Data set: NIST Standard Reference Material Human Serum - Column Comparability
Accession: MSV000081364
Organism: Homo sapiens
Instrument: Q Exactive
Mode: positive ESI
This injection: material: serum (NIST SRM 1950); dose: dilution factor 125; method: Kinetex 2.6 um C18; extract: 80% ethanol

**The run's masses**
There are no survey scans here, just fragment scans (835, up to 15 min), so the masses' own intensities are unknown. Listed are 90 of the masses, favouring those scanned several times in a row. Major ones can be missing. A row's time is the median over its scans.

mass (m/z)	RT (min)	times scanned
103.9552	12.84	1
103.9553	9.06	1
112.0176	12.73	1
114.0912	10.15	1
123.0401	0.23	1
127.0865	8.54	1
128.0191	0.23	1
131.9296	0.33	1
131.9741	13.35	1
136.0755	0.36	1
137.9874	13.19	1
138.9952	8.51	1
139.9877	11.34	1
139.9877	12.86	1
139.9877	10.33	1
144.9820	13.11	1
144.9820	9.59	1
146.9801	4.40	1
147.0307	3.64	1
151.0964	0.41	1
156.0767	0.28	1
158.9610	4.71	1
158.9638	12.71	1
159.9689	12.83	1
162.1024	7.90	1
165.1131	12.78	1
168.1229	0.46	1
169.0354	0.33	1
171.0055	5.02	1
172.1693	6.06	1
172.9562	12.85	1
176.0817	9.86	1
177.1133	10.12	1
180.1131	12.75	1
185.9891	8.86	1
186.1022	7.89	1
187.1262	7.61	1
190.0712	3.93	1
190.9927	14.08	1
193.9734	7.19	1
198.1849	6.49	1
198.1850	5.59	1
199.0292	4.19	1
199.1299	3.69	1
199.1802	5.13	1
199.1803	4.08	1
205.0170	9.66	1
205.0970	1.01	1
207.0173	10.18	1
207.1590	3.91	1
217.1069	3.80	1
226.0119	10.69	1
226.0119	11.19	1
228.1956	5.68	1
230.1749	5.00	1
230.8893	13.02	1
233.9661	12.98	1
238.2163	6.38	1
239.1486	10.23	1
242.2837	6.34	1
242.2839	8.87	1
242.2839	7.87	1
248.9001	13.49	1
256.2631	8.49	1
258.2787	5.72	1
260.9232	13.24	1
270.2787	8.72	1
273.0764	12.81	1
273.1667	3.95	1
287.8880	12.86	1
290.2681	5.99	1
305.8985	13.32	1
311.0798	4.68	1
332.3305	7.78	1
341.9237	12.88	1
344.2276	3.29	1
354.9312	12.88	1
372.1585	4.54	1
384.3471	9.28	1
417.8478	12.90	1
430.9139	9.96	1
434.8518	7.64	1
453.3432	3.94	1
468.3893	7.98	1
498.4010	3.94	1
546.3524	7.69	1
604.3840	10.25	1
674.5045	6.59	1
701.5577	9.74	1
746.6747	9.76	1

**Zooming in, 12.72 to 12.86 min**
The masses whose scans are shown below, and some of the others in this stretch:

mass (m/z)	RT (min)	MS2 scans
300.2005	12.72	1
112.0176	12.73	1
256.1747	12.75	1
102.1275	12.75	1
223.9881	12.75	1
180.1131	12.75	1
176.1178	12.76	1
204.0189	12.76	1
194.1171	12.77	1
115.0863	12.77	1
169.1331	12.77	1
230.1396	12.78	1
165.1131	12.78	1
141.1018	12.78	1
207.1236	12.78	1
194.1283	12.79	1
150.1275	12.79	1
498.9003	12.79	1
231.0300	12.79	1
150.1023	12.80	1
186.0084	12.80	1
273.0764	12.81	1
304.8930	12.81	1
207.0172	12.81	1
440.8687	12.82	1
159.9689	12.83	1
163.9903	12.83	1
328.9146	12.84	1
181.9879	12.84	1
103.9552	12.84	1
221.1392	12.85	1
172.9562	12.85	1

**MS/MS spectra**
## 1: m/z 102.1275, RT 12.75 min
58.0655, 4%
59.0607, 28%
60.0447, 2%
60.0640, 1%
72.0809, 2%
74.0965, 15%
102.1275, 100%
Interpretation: Ion formula C6H16N+; adduct and structure open.

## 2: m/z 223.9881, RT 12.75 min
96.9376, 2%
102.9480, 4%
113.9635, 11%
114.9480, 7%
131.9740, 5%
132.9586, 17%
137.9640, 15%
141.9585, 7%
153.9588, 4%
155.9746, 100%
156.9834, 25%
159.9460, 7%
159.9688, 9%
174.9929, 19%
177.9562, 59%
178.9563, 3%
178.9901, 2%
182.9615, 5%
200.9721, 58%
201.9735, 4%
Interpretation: Likely inorganic or metal-containing ion. (p = 0.80)

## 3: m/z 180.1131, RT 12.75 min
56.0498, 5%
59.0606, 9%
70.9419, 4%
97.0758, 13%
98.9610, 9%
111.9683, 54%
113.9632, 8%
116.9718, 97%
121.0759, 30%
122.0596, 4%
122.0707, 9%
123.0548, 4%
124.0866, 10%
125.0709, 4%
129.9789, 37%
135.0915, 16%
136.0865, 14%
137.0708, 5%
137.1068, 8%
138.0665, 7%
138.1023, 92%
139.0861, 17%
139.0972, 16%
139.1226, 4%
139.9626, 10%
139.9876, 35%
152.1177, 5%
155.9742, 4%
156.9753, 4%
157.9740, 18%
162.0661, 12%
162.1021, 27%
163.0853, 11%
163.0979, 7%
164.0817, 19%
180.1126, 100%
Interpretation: Ion formula C9H14N3O+; adduct and structure open. A better scan would help confirm this.

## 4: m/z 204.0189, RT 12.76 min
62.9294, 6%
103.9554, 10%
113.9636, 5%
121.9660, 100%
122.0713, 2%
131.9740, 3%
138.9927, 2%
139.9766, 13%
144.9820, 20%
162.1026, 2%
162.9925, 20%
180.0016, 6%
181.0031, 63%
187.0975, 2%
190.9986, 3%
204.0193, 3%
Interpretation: Likely metal adduct ion. (p = 0.71)

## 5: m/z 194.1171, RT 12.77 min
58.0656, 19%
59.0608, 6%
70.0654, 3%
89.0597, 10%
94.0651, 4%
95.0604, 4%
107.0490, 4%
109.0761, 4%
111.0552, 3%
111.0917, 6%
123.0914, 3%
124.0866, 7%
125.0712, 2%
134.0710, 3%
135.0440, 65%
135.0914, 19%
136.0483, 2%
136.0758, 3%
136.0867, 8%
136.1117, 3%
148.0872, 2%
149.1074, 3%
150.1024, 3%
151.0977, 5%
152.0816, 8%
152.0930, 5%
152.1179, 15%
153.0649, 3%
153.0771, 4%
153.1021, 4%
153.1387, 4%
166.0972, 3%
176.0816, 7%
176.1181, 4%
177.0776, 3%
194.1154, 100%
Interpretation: Formula candidates: C11H16NO2+ 0.12. Neutral losses: C3H9N to 135.0440.

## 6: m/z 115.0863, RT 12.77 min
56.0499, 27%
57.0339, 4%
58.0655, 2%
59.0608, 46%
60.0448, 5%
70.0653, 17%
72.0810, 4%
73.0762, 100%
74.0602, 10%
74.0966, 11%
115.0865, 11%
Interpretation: C5H11N2O+; most likely C5H10N2O as [M+H]+. No structure assigned. (p = 0.90).
Chance of each structure for C5H10N2O [M+H]+:
  12% N-(1-aminopropylidene)acetamide, CCC(N)=NC(C)=O
  5% N-ethanimidoyl-N-methylacetamide, CC(=N)N(C)C(C)=O
  83% not listed
Peak assignments:
  115.0865 precursor
  74.0602 C3H8NO+
  73.0762 C3H9N2+
  70.0653 C4H8N+
  60.0448 C2H6NO+
  59.0608 C2H7N2+
  56.0499 C3H6N+

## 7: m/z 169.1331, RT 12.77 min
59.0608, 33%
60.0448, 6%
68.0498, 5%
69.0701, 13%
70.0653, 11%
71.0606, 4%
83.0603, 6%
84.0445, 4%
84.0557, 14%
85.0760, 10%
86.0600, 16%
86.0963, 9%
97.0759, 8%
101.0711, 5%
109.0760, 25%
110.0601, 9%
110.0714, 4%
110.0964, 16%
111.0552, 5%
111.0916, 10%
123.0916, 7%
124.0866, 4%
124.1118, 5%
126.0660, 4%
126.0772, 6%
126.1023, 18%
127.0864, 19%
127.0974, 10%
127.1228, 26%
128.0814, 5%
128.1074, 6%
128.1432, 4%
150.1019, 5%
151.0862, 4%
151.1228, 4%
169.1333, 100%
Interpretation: C9H17N2O+; most likely C9H16N2O as [M+H]+. No structure assigned. (p = 0.81).
Peak assignments:
  169.1333 precursor
  151.1228 C9H15N2+
  128.1074 C7H14NO+
  127.1228 C7H15N2+
  127.0864 C6H11N2O+
  124.1118 C8H14N+
  123.0916 C7H11N2+
  111.0916 C6H11N2+
  111.0552 C5H7N2O+
  110.0964 C7H12N+
  110.0601 C6H8NO+
  109.0760 C6H9N2+
  101.0711 C4H9N2O+
  97.0759 C5H9N2+
  86.0963 C5H12N+
  86.0600 C4H8NO+
  85.0760 C4H9N2+
  84.0445 C4H6NO+
  83.0603 C4H7N2+
  71.0606 C3H7N2+
  70.0653 C4H8N+
  69.0701 C5H9+
  68.0498 C4H6N+
  60.0448 C2H6NO+
  59.0608 C2H7N2+

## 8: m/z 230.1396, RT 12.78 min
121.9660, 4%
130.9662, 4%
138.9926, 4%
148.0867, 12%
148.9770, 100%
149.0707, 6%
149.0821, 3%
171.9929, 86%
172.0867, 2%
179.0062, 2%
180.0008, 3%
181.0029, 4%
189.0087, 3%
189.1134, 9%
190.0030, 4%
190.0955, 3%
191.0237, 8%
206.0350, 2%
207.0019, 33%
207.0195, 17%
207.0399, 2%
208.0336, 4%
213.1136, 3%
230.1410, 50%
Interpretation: Ion formula C12H16N5+; adduct and structure open. A better scan would help confirm this. Much of the strong signal is not assigned to this ion.

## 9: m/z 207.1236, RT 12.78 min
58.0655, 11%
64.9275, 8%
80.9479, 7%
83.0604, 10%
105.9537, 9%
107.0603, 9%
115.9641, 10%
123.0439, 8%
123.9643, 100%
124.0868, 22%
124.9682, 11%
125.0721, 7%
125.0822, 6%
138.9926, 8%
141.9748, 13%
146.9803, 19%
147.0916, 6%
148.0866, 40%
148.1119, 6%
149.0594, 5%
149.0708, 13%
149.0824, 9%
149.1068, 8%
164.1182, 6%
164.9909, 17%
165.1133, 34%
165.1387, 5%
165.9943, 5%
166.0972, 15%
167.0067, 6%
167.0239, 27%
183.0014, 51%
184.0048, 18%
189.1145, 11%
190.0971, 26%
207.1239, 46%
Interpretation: Ion formula C10H15N4O+; adduct and structure open. A better scan would help confirm this.

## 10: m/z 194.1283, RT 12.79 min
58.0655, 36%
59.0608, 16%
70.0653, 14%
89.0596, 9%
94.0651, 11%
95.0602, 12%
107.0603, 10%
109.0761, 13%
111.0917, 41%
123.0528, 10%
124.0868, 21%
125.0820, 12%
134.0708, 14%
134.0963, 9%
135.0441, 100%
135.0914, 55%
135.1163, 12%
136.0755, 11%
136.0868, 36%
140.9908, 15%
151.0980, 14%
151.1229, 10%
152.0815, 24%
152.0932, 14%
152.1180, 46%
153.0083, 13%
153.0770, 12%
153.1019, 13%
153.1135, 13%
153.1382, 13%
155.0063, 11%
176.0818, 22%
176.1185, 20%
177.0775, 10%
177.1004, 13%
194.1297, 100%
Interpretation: C10H16N3O+; most likely C10H15N3O as [M+H]+. No structure assigned. (p = 0.82).
Peak assignments:
  194.1297 precursor
  176.1185 C10H14N3+
  153.1019 C8H13N2O+
  152.1180 C8H14N3+
  152.0815 C7H10N3O+
  151.1229 C9H15N2+
  136.0868 C7H10N3+
  136.0755 C8H10NO+
  135.0914 C8H11N2+
  134.0963 C9H12N+
  134.0708 C7H8N3+
  124.0868 C6H10N3+
  111.0917 C6H11N2+
  109.0761 C6H9N2+
  107.0603 C6H7N2+
  95.0602 C5H7N2+
  94.0651 C6H8N+
  70.0653 C4H8N+
  59.0608 C2H7N2+
  58.0655 C3H8N+

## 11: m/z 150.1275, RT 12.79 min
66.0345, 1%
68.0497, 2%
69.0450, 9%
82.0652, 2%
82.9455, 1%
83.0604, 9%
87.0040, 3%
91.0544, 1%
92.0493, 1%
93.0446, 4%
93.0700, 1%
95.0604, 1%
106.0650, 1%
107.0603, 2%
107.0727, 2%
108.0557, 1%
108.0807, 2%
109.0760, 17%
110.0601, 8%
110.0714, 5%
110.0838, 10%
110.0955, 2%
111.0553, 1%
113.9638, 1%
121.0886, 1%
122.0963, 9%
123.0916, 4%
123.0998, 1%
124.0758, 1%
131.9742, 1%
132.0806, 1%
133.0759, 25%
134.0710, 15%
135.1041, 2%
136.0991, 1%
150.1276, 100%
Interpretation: Ion formula C10H16N+; adduct and structure open.

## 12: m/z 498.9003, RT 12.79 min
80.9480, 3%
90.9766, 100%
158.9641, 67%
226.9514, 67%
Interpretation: Likely salt cluster ion. (p = 0.96)

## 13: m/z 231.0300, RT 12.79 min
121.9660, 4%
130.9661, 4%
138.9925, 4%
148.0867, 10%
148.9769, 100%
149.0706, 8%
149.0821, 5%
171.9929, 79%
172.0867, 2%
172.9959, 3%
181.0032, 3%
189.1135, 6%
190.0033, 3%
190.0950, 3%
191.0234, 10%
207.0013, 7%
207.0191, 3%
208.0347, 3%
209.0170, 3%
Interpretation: Reads as iron adduct ion (FeC6H13N3O3+). (p = 0.72)

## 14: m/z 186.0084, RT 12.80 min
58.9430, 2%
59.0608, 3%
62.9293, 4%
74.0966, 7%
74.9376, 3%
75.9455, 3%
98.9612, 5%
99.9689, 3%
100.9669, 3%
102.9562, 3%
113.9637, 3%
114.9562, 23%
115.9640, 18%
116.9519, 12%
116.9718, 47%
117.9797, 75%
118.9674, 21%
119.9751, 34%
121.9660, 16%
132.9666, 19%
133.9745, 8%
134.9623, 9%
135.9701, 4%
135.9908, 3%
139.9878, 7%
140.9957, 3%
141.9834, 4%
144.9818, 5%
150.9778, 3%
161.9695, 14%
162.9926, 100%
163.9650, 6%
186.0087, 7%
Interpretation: Likely inorganic or metal-containing ion. (p = 0.80)

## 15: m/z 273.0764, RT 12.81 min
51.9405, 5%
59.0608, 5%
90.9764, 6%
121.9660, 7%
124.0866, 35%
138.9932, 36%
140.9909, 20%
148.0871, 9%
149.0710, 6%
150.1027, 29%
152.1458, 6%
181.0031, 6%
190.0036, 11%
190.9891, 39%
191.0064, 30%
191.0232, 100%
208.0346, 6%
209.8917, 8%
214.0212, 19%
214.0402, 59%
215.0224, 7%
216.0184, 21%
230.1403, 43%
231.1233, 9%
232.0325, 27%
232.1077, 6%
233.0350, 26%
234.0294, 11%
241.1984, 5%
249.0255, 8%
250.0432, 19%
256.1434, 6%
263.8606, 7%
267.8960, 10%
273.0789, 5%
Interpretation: No confident match or formula.

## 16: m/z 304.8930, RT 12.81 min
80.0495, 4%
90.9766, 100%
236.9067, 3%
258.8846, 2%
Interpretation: Likely inorganic or metal-containing ion. (p = 0.80)

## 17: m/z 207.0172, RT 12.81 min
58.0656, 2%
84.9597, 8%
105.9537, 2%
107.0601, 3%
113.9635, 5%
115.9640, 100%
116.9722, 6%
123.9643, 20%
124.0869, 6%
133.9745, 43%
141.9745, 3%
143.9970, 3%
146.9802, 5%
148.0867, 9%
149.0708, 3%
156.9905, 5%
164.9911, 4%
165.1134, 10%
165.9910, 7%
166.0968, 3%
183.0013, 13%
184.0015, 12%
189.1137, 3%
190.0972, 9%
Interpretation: Likely inorganic or metal-containing ion. A better scan would help confirm this. (p = 0.78)

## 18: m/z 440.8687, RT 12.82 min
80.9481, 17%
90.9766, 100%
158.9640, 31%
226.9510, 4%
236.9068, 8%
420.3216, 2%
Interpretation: Likely inorganic or metal-containing ion. (p = 0.80)

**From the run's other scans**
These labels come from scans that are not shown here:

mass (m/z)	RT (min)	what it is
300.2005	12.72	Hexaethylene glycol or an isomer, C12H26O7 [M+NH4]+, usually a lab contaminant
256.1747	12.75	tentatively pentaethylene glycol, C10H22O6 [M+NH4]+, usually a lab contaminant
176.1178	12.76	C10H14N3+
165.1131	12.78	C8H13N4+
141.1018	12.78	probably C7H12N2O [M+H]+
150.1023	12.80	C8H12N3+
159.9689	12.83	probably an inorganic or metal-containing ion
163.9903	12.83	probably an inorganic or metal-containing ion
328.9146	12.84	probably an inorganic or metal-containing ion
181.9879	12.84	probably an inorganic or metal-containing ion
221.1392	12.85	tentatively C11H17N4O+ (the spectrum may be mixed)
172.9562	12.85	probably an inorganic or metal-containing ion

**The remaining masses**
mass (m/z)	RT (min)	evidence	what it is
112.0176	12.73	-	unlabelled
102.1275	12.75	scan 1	probably C6H16N+
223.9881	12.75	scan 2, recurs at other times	probably an inorganic or metal-containing ion (perhaps background, or a peak's tail)
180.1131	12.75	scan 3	probably C9H14N3O+
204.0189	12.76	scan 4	probably a metal adduct ion
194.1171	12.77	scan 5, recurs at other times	unlabelled (perhaps background, or a peak's tail)
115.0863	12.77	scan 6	probably C5H10N2O [M+H]+
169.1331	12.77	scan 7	probably C9H16N2O [M+H]+
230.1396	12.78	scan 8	probably C12H16N5+ (the spectrum may be mixed)
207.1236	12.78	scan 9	probably C10H15N4O+
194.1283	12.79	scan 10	probably C10H15N3O [M+H]+
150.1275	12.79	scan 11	probably C10H16N+
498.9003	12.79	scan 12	probably a salt cluster ion
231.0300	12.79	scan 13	probably an iron adduct ion
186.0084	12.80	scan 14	probably an inorganic or metal-containing ion
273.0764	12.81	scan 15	unlabelled
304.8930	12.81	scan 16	probably an inorganic or metal-containing ion
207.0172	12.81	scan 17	probably an inorganic or metal-containing ion
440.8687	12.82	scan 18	probably an inorganic or metal-containing ion
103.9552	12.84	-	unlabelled